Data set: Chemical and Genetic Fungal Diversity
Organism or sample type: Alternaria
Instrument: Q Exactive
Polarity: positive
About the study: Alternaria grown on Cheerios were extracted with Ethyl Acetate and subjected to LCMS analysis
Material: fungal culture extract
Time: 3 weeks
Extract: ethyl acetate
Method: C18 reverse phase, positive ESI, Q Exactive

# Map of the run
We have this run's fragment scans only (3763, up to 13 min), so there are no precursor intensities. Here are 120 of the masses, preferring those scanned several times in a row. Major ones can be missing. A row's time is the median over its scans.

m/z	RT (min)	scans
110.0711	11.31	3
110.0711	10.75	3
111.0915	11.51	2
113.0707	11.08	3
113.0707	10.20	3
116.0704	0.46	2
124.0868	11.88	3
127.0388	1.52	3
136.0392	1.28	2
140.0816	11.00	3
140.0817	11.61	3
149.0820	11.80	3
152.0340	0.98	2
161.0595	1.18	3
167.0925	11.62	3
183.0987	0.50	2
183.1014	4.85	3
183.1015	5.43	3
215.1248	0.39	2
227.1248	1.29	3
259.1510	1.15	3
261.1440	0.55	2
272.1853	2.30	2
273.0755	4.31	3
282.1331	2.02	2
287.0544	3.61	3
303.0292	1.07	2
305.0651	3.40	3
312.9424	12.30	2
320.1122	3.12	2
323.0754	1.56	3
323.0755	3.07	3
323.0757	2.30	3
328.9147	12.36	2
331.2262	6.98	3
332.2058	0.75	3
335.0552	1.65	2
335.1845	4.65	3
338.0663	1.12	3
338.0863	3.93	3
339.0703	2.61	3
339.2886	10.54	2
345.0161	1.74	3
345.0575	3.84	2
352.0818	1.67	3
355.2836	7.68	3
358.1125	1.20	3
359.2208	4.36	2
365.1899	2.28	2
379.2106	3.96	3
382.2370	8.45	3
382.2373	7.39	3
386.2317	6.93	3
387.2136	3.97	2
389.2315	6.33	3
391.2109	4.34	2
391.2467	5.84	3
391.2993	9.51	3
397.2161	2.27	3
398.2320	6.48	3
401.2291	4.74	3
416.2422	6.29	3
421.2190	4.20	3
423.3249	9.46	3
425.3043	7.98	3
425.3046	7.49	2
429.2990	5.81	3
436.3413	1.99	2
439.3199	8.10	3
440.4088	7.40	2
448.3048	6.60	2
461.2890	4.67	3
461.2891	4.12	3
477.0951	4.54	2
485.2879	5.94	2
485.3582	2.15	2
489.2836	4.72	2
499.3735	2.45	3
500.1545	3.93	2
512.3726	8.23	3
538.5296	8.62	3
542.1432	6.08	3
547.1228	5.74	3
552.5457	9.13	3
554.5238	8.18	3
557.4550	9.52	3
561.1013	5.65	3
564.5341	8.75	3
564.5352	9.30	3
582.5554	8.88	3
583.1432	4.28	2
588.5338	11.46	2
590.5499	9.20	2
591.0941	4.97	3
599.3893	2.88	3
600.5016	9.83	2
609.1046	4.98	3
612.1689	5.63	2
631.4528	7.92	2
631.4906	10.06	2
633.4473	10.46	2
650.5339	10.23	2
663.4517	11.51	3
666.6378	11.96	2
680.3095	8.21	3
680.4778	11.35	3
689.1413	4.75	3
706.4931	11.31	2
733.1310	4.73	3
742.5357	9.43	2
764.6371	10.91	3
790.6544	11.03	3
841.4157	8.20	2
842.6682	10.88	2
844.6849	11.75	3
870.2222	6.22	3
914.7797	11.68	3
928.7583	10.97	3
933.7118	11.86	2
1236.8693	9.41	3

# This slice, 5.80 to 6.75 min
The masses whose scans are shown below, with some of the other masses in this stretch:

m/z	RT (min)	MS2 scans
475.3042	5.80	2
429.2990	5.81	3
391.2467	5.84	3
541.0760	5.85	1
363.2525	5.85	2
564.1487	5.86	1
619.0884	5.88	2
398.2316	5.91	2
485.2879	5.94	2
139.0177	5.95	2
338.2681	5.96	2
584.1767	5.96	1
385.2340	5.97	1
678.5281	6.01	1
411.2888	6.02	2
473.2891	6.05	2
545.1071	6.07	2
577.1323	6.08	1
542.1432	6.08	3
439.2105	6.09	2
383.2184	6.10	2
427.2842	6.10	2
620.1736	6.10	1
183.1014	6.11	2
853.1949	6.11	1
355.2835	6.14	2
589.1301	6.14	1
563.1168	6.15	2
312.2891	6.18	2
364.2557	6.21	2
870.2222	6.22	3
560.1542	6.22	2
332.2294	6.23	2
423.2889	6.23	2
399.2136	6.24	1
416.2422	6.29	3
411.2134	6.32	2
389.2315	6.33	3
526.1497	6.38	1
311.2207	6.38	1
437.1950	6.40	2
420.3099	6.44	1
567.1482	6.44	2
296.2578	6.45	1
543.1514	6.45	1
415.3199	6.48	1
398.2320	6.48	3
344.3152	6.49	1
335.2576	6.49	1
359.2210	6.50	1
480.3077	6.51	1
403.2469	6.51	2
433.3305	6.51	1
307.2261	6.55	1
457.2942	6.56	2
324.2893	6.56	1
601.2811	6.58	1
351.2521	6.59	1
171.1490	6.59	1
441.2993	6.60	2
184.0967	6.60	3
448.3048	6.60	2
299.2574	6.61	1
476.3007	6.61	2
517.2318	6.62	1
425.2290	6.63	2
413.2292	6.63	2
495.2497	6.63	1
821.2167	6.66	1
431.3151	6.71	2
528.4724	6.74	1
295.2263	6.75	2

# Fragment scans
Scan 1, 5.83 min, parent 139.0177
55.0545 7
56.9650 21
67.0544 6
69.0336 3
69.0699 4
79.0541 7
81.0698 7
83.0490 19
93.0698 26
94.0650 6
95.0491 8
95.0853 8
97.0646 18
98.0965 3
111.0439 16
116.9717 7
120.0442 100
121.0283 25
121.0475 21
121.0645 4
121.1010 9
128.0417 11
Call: Reads as calcium adduct ion (CaC4H7N2O+). This scan alone may not settle the call.

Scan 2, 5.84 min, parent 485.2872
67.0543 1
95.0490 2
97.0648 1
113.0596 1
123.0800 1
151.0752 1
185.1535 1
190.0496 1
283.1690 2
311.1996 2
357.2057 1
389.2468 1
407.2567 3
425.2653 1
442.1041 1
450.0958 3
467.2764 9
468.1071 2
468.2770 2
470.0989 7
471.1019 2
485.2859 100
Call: C27H42NaO6+; most likely C27H42O6 as [M+Na]+. No structure assigned.
Assigned peaks: 67.0543 C5H7+ | 95.0490 C6H7O+ | 97.0648 C6H9O+ | 113.0596 C6H9O2+ | 123.0800 C8H11O+ | 151.0752 C9H11O2+ | 185.1535 C11H21O2+ | 283.1690 C19H23O2+ | 311.1996 C21H27O2+ | 357.2057 C22H29O4+ | 389.2468 C27H33O2+ | 407.2567 C27H35O3+ | 425.2653 C25H38NaO4+ (loss of C2H4O2) | 467.2764 C27H40NaO5+ (loss of H2O) | 485.2859 precursor

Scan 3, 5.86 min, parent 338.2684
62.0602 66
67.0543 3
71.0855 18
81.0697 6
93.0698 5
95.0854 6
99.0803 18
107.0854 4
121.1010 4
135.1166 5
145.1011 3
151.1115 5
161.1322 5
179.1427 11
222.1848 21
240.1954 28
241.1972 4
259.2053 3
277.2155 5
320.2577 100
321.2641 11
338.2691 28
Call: Probably NAE 18:3;O, C20H35NO3, as [M+H]+.
Assigned peaks: 62.0602 C2H8NO+ | 71.0855 C5H11+ | 81.0697 C6H9+ | 93.0698 C7H9+ | 95.0854 C7H11+ | 99.0803 C6H11O+ | 135.1166 C10H15+ | 151.1115 C10H15O+ (loss of C10H21NO2) | 161.1322 C12H17+ (loss of C8H19NO3) | 179.1427 C12H19O+ (loss of C8H17NO2) | 222.1848 C14H24NO+ (loss of C6H12O2) | 240.1954 C14H26NO2+ (loss of C6H10O) | 277.2155 C18H29O2+ (loss of C2H7NO) | 320.2577 C20H34NO2+ (loss of H2O) | 338.2691 precursor

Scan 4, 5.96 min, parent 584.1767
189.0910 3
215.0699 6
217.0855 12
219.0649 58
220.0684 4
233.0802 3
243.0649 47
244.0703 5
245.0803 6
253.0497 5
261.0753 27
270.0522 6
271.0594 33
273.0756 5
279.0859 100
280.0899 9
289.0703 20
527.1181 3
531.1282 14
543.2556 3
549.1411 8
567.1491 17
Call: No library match. No formula scored well. Precursor loses NH3 to 567.1491.

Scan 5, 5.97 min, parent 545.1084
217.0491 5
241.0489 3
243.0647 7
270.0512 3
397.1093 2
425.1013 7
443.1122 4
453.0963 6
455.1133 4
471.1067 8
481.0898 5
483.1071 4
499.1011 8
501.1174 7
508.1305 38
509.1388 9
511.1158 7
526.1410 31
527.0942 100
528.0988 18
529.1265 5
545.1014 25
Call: C29H21O11+; most likely C29H20O11 as [M+H]+. No structure assigned.

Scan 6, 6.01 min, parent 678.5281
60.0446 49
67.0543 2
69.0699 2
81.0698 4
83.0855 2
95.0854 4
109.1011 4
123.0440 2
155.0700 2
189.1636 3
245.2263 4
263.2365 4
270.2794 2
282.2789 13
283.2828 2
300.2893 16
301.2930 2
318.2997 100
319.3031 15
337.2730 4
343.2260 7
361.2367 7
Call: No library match. Tentative formulas, best first: C40H72NO7+, score 0.65. Top candidate: [M+H]+ of C40H71NO7. If C40H72NO7+: assigned product ions: 361.2367 C22H33O4+, 343.2260 C22H31O3+, 318.2997 C18H40NO3+, 300.2893 C18H38NO2+, 282.2789 C18H36NO+, 263.2365 C18H31O+, 60.0446 C2H6NO+.

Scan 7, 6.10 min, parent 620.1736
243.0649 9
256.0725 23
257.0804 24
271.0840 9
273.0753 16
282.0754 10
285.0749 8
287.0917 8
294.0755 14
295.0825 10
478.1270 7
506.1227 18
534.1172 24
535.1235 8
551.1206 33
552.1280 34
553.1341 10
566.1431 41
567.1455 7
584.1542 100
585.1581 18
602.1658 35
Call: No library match. Tentative formulas, best first: C32H30NO12+, score 0.57. If C32H30NO12+: assigned product ions: 602.1658 C32H28NO11+, 584.1542 C32H26NO10+, 566.1431 C32H24NO9+, 552.1280 C31H22NO9+, 534.1172 C31H20NO8+, 506.1227 C30H20NO7+, 478.1270 C29H20NO6+, 294.0755 C17H12NO4+, 287.0917 C16H15O5+, 285.0749 C16H13O5+, 282.0754 C16H12NO4+, 273.0753 C15H13O5+, 257.0804 C15H13O4+, 243.0649 C14H11O4+. Precursor loses 2 H2O to 584.1542, 3 H2O to 566.1431.

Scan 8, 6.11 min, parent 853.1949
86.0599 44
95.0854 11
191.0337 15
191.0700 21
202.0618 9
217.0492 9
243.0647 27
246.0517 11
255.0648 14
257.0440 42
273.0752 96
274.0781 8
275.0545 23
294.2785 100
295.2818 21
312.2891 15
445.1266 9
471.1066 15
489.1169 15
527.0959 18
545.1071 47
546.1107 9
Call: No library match. No formula scored well. Fragments with one fitting formula: 95.0854 C7H11+, 86.0599 C4H8NO+.

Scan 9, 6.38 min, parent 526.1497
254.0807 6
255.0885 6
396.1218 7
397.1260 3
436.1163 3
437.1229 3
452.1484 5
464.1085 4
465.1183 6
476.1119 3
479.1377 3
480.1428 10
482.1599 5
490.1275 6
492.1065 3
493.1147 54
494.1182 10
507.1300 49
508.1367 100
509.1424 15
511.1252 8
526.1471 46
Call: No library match. Tentative formulas, best first: C30H24NO8+, score 0.88. Top candidate: [M+H]+ of C30H23NO8. If C30H24NO8+: fragments: 508.1367 C30H22NO7+, 490.1275 C30H20NO6+, 482.1599 C29H24NO6+, 480.1428 C29H22NO6+, 452.1484 C28H22NO5+, 396.1218 C25H18NO4+, 254.0807 C15H12NO3+.

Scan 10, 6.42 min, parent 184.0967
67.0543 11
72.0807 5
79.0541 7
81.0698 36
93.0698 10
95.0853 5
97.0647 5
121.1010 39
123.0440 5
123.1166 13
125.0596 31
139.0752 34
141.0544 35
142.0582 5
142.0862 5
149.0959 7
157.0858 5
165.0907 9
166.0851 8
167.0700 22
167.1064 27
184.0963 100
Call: C9H14NO3+; most likely C9H13NO3 as [M+H]+. No structure assigned.
Chance of each structure for C9H13NO3 [M+H]+: 3-Aipta, CC(=O)C1=C(O)C(C(C)C)NC1=O (19%) | not listed (81%)
Assigned peaks: 67.0543 C5H7+ (loss of C4H7NO3) | 72.0807 C4H10N+ (loss of C5H4O3) | 79.0541 C6H7+ (loss of C3H7NO3) | 81.0698 C6H9+ (loss of C3H5NO3) | 93.0698 C7H9+ (loss of C2H5NO3) | 95.0853 C7H11+ (loss of C2H3NO3) | 97.0647 C6H9O+ (loss of C3H5NO2) | 123.0440 C7H7O2+ (loss of C2H7NO) | 125.0596 C7H9O2+ (loss of C2H5NO) | 139.0752 C8H11O2+ (loss of CH3NO) | 141.0544 C7H9O3+ (loss of C2H5N) | 142.0862 C7H12NO2+ (loss of C2H2O) | 157.0858 C8H13O3+ (loss of HCN) | 166.0851 C9H12NO2+ (loss of H2O) | 167.0700 C9H11O3+ (loss of NH3) | 184.0963 precursor

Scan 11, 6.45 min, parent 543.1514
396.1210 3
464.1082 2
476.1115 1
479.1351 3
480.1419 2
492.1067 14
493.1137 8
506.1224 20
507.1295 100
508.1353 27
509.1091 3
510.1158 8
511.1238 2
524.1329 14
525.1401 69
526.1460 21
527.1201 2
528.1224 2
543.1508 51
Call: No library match. No formula scored well. Precursor loses H2O to 525.1401, 2 H2O to 507.1295.

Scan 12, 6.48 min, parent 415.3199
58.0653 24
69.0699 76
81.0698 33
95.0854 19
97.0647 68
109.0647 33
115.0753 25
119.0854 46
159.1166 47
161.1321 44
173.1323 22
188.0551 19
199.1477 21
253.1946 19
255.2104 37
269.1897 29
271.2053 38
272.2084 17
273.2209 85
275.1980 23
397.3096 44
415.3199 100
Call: The ion is C27H43O3+.
Assigned peaks: 69.0699 C5H9+ | 81.0698 C6H9+ | 95.0854 C7H11+ | 97.0647 C6H9O+ | 109.0647 C7H9O+ | 115.0753 C6H11O2+ | 119.0854 C9H11+ | 159.1166 C12H15+ | 161.1321 C12H17+ | 173.1323 C13H17+ | 199.1477 C15H19+ | 253.1946 C19H25+ (loss of C8H18O3) | 255.2104 C19H27+ (loss of C8H16O3) | 269.1897 C19H25O+ (loss of C8H18O2) | 271.2053 C19H27O+ (loss of C8H16O2) | 273.2209 C19H29O+ (loss of C8H14O2) | 397.3096 C27H41O2+ (loss of H2O) | 415.3199 precursor

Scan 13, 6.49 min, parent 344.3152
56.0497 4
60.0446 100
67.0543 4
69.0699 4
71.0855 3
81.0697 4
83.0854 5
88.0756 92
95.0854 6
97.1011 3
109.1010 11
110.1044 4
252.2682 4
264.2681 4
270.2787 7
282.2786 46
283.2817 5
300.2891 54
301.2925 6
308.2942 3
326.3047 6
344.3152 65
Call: C20H42NO3+; most likely C20H41NO3 as [M+H]+. No structure assigned.
Chance of each structure for C20H41NO3 [M+H]+: 4-(hydroxymethyl)-2-methyl-6-tetradecyl-1,3-oxazinan-5-ol, CCCCCCCCCCCCCCC1OC(C)NC(CO)C1O (39%) | not listed (61%)
Assigned peaks: 60.0446 C2H6NO+ | 81.0697 C6H9+ | 83.0854 C6H11+ | 88.0756 C4H10NO+ | 95.0854 C7H11+ | 109.1010 C8H13+ | 252.2682 C17H34N+ (loss of C3H8O3) | 264.2681 C18H34N+ | 270.2787 C17H36NO+ (loss of C3H6O2) | 282.2786 C18H36NO+ (loss of C2H6O2) | 300.2891 C18H38NO2+ (loss of C2H4O) | 326.3047 C20H40NO2+ (loss of H2O) | 344.3152 precursor

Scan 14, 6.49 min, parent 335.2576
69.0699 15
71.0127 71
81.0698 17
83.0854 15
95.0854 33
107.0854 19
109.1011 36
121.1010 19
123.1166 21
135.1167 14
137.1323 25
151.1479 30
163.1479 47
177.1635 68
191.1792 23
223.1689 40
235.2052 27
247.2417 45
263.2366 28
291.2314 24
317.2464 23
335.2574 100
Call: The ion is C21H35O3+.
Assigned peaks: 69.0699 C5H9+ | 71.0127 C3H3O2+ | 81.0698 C6H9+ | 83.0854 C6H11+ | 95.0854 C7H11+ | 107.0854 C8H11+ | 109.1011 C8H13+ | 121.1010 C9H13+ | 123.1166 C9H15+ | 135.1167 C10H15+ | 137.1323 C10H17+ (loss of C11H18O3) | 151.1479 C11H19+ (loss of C10H16O3) | 163.1479 C12H19+ (loss of C9H16O3) | 177.1635 C13H21+ (loss of C8H14O3) | 191.1792 C14H23+ (loss of C7H12O3) | 223.1689 C14H23O2+ (loss of C7H12O) | 235.2052 C16H27O+ (loss of C5H8O2) | 247.2417 C18H31+ (loss of C3H4O3) | 263.2366 C18H31O+ (loss of C3H4O2) | 291.2314 C19H31O2+ (loss of C2H4O) | 317.2464 C21H33O2+ (loss of H2O) | 335.2574 precursor

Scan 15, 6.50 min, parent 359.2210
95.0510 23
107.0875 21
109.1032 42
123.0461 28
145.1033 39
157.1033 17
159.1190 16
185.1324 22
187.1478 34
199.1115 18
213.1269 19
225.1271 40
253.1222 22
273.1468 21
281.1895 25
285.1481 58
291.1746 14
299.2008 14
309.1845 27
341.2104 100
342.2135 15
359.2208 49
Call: The ion is C22H31O4+.
Assigned peaks: 185.1324 C14H17+ (loss of C8H14O4) | 187.1478 C14H19+ (loss of C8H12O4) | 199.1115 C14H15O+ (loss of C8H16O3) | 213.1269 C15H17O+ (loss of C7H14O3) | 225.1271 C16H17O+ (loss of C6H14O3) | 281.1895 C20H25O+ (loss of C2H6O3) | 285.1481 C18H21O3+ (loss of C4H10O) | 291.1746 C21H23O+ | 299.2008 C20H27O2+ (loss of C2H4O2) | 309.1845 C21H25O2+ | 341.2104 C22H29O3+ (loss of H2O) | 359.2208 precursor

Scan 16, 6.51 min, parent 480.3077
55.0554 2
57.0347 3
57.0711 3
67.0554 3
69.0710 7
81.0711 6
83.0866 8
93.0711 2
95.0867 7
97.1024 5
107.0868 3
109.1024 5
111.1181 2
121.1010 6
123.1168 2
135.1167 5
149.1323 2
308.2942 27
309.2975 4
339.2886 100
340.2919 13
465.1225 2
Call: [M+H]+ of LPE 18:1, C23H46NO7P (rule-based lipid annotation). Double-bond position and branching are not determined.
Assigned peaks: 121.1010 C9H13+ | 135.1167 C10H15+ | 308.2942 C20H38NO+ (loss of C3H9O6P) | 339.2886 C21H39O3+ (loss of C2H8NO4P)

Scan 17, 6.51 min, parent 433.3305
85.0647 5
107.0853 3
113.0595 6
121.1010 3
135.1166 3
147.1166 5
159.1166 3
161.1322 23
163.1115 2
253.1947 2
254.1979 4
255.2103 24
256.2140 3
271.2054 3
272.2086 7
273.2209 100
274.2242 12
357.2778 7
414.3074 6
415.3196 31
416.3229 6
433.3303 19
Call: C27H45O4+; most likely C27H44O4 as [M+H]+. No structure assigned.
Assigned peaks: 85.0647 C5H9O+ | 113.0595 C6H9O2+ | 147.1166 C11H15+ | 161.1322 C12H17+ | 255.2103 C19H27+ (loss of C8H18O4) | 273.2209 C19H29O+ (loss of C8H16O3) | 357.2778 C24H37O2+ (loss of C3H8O2) | 415.3196 C27H43O3+ (loss of H2O) | 433.3303 precursor

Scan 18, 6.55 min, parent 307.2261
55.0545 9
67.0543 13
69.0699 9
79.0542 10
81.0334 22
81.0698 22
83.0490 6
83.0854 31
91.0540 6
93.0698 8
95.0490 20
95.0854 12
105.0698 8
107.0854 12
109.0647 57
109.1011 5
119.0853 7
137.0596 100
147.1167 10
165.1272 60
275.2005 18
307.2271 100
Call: The ion is C19H31O3+.
Assigned peaks: 55.0545 C4H7+ | 67.0543 C5H7+ | 69.0699 C5H9+ | 79.0542 C6H7+ | 81.0334 C5H5O+ | 81.0698 C6H9+ | 83.0490 C5H7O+ | 83.0854 C6H11+ | 91.0540 C7H7+ | 93.0698 C7H9+ | 95.0490 C6H7O+ | 95.0854 C7H11+ | 105.0698 C8H9+ | 107.0854 C8H11+ | 109.0647 C7H9O+ (loss of C12H22O2) | 109.1011 C8H13+ (loss of C11H18O3) | 119.0853 C9H11+ (loss of C10H20O3) | 137.0596 C8H9O2+ (loss of C11H22O) | 147.1167 C11H15+ (loss of C8H16O3) | 165.1272 C11H17O+ (loss of C8H14O2) | 275.2005 C18H27O2+ (loss of CH4O) | 307.2271 precursor

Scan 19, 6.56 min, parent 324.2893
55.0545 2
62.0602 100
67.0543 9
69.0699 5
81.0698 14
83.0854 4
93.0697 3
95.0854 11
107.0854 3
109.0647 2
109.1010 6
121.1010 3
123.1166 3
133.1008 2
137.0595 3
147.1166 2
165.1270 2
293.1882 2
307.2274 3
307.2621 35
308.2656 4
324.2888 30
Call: Lipid NAE 18:2 (C20H37NO2, [M+H]+); chains and positions are not fixed.
Assigned peaks: 62.0602 C2H8NO+ | 67.0543 C5H7+ | 69.0699 C5H9+ | 81.0698 C6H9+ | 95.0854 C7H11+ | 109.1010 C8H13+ | 307.2621 C20H35O2+ (loss of NH3) | 324.2888 precursor

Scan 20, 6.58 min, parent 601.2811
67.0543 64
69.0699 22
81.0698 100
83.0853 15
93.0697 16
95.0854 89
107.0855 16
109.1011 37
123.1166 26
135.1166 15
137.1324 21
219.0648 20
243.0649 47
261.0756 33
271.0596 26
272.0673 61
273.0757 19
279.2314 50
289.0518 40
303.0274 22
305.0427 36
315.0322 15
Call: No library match. Tentative formulas, best first: C24H45N2O15+, score 0.53; C27H46NaO13+, score 0.11. If C24H45N2O15+: fragments: 279.2314 C18H31O2+, 273.0757 C15H13O5+, 271.0596 C15H11O5+, 261.0756 C14H13O5+, 243.0649 C14H11O4+, 219.0648 C12H11O4+, 137.1324 C10H17+, 135.1166 C10H15+, 123.1166 C9H15+, 109.1011 C8H13+, 107.0855 C8H11+, 95.0854 C7H11+, 93.0697 C7H9+, 83.0853 C6H11+, 81.0698 C6H9+, 69.0699 C5H9+, 67.0543 C5H7+.

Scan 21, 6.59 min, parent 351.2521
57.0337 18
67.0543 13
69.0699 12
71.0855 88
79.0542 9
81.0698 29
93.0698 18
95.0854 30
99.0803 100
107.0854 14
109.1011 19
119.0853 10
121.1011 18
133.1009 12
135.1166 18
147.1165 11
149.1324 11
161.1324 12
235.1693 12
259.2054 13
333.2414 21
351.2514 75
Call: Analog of FA 18:3;O; mass difference +56.0262, +C3H4O. 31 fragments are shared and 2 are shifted. That gives C21H34O4 ([M+H]+). The link is tentative.
Assigned peaks: 57.0337 C3H5O+ | 67.0543 C5H7+ | 69.0699 C5H9+ | 71.0855 C5H11+ | 79.0542 C6H7+ | 81.0698 C6H9+ | 93.0698 C7H9+ | 95.0854 C7H11+ | 99.0803 C6H11O+ | 107.0854 C8H11+ | 109.1011 C8H13+ | 119.0853 C9H11+ | 121.1011 C9H13+ | 133.1009 C10H13+ | 135.1166 C10H15+ | 147.1165 C11H15+ | 149.1324 C11H17+ | 161.1324 C12H17+ (loss of C9H18O4) | 235.1693 C15H23O2+ (loss of C6H12O2) | 333.2414 C21H33O3+ (loss of H2O) | 351.2514 precursor

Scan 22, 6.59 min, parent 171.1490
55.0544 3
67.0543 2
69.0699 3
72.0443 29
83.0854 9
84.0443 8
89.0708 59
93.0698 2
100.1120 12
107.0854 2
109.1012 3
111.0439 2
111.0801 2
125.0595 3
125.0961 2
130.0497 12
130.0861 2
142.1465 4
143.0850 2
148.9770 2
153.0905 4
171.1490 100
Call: C9H19N2O+; most likely C9H18N2O as [M+H]+. No structure assigned.
Chance of each structure for C9H18N2O [M+H]+: 3-Cyclohexyl-1,1-dimethylurea, CN(C)C(=O)NC1CCCCC1 (14%) | not listed (86%)
Assigned peaks: 55.0544 C4H7+ (loss of C5H12N2O) | 69.0699 C5H9+ (loss of C4H10N2O) | 72.0443 C3H6NO+ (loss of C6H13N) | 83.0854 C6H11+ (loss of C3H8N2O) | 84.0443 C4H6NO+ (loss of C5H13N) | 89.0708 C3H9N2O+ (loss of C6H10) | 100.1120 C6H14N+ (loss of C3H5NO) | 107.0854 C8H11+ | 109.1012 C8H13+ (loss of CH6N2O) | 111.0801 C7H11O+ (loss of C2H8N2) | 171.1490 precursor

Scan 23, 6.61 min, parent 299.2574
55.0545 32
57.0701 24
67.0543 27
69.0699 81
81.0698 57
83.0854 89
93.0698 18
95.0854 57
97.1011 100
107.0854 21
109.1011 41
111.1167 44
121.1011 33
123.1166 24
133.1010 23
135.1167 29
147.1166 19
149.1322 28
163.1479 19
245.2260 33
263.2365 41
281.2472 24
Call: The ion is C18H35O3+.
Assigned peaks: 55.0545 C4H7+ | 57.0701 C4H9+ | 67.0543 C5H7+ | 69.0699 C5H9+ | 81.0698 C6H9+ | 83.0854 C6H11+ | 93.0698 C7H9+ | 95.0854 C7H11+ | 97.1011 C7H13+ | 107.0854 C8H11+ | 109.1011 C8H13+ (loss of C10H22O3) | 111.1167 C8H15+ (loss of C10H20O3) | 121.1011 C9H13+ | 123.1166 C9H15+ (loss of C9H20O3) | 133.1010 C10H13+ | 135.1167 C10H15+ | 147.1166 C11H15+ | 149.1322 C11H17+ | 163.1479 C12H19+ | 245.2260 C18H29+ (loss of 3 H2O) | 263.2365 C18H31O+ (loss of 2 H2O) | 281.2472 C18H33O2+ (loss of H2O)

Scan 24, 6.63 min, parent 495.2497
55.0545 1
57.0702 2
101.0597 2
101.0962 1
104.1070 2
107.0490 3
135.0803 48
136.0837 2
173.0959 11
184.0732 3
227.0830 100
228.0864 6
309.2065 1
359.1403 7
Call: C27H40ClO6+; most likely C27H39ClO6 as [M+H]+. No structure assigned. Likely class: Benzene and substituted derivatives.
Chance of each structure for C27H39ClO6 [M+H]+: CCCCOCCOCC(O)COc1ccc(C(C)(C)c2ccc(OCC(O)CCl)cc2)cc1 (in silico) (22%) | not listed (78%)
Assigned peaks: 135.0803 C9H11O+ | 173.0959 C12H13O+ | 227.0830 C12H16ClO2+

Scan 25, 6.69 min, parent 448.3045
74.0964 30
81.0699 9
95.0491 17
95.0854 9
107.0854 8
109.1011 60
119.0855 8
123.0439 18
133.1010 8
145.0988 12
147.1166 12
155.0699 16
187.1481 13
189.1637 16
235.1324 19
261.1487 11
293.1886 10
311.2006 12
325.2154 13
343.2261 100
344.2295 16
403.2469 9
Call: The ion is C26H42NO5+.
Assigned peaks: 81.0699 C6H9+ | 95.0491 C6H7O+ | 95.0854 C7H11+ | 107.0854 C8H11+ | 109.1011 C8H13+ | 119.0855 C9H11+ | 123.0439 C7H7O2+ | 133.1010 C10H13+ | 147.1166 C11H15+ | 155.0699 C8H11O3+ | 187.1481 C14H19+ | 189.1637 C14H21+ | 235.1324 C14H19O3+ | 261.1487 C16H21O3+ (loss of C10H21NO2) | 343.2261 C22H31O3+ (loss of C4H11NO2) | 403.2469 C24H35O5+ (loss of C2H7N)

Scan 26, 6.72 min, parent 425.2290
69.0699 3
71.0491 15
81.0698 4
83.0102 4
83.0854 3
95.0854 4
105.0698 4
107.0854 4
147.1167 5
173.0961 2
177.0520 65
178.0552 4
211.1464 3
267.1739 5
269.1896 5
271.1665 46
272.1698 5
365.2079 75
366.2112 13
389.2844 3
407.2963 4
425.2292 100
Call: C24H34NaO5+; most likely C24H34O5 as [M+Na]+. No structure assigned.
Assigned peaks: 71.0491 C4H7O+ | 81.0698 C6H9+ | 83.0102 C2H4NaO2+ | 95.0854 C7H11+ | 105.0698 C8H9+ | 107.0854 C8H11+ | 147.1167 C11H15+ | 177.0520 C8H10NaO3+ | 267.1739 C19H23O+ (loss of C5H11NaO4) | 269.1896 C19H25O+ (loss of C5H9NaO4) | 271.1665 C16H24NaO2+ (loss of C8H10O3) | 365.2079 C22H30NaO3+ (loss of C2H4O2) | 425.2292 precursor

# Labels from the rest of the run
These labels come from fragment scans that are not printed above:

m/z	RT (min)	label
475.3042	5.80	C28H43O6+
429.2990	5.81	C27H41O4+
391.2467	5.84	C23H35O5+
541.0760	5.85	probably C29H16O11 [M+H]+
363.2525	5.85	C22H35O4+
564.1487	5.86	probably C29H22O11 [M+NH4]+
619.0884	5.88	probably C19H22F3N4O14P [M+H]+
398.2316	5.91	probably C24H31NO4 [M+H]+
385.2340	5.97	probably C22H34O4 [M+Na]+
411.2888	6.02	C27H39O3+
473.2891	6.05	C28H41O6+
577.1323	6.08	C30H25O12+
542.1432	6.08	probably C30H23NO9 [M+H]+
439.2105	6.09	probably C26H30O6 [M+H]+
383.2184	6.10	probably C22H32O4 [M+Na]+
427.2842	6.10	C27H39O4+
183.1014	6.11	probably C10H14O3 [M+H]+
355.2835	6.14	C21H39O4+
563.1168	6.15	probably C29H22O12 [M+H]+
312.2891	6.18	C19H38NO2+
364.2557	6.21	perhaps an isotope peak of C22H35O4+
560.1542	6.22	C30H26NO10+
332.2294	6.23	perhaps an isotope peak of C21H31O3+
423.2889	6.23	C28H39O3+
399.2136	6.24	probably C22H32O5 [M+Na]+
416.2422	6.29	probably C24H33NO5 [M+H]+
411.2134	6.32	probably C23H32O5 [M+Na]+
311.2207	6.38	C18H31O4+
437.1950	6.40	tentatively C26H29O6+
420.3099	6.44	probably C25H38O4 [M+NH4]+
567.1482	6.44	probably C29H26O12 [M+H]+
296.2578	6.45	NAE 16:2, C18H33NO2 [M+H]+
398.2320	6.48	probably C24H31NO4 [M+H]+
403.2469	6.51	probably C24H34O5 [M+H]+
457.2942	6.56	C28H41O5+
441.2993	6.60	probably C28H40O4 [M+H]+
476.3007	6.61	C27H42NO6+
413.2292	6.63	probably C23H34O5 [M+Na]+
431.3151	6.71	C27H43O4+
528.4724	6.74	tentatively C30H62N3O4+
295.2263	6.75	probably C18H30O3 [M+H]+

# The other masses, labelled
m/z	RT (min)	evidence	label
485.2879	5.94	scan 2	probably C27H42O6 [M+Na]+
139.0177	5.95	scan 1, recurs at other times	probably a calcium adduct ion (perhaps background, or a peak's tail)
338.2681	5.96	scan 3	likely NAE 18:3;O, C20H35NO3 [M+H]+
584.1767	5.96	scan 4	unknown
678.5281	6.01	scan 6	unknown
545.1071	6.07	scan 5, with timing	probably [M+H-H2O]+ of the molecule that gives 563.1168 (C29H22O12)
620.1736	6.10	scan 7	unknown
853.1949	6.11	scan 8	unknown
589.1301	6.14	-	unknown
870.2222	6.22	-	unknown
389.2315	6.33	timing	probably [M+H]+ of the molecule that gives 411.2134 (C23H32O5)
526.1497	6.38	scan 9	unknown
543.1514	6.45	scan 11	unknown
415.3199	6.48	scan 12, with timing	probably [M+H-H2O]+ of the molecule that gives 433.3305 (C27H44O4)
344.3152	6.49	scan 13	probably C20H41NO3 [M+H]+
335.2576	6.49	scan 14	C21H35O3+
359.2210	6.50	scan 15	C22H31O4+
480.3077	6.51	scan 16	LPE 18:1, C23H46NO7P [M+H]+
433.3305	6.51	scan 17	probably C27H44O4 [M+H]+
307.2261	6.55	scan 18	C19H31O3+
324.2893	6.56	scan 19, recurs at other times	NAE 18:2, C20H37NO2 [M+H]+ (perhaps background, or a peak's tail)
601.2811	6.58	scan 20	unknown
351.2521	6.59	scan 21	probably C21H34O4 [M+H]+
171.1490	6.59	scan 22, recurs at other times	probably C9H18N2O [M+H]+ (perhaps background, or a peak's tail)
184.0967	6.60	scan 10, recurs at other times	probably C9H13NO3 [M+H]+ (perhaps background, or a peak's tail)
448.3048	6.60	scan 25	C26H42NO5+
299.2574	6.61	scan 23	C18H35O3+
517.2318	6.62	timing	probably [M+Na]+ of the molecule that gives 495.2497 (C27H39ClO6)
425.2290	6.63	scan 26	probably C24H34O5 [M+Na]+
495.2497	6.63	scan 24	probably C27H39ClO6 [M+H]+
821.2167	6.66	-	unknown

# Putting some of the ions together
- At 6.15 min, 2 masses probably come from one molecule, C29H22O12: 563.1168 [M+H]+ and 545.1071 [M+H-H2O]+.
- At 6.32 min, 2 masses probably come from one molecule, C23H32O5: 411.2134 [M+Na]+ and 389.2315 [M+H]+.
- At 6.51 min, 2 masses probably come from one molecule, C27H44O4: 433.3305 [M+H]+ and 415.3199 [M+H-H2O]+.
- At 6.63 min, 2 masses probably come from one molecule, C27H39ClO6: 495.2497 [M+H]+ and 517.2318 [M+Na]+.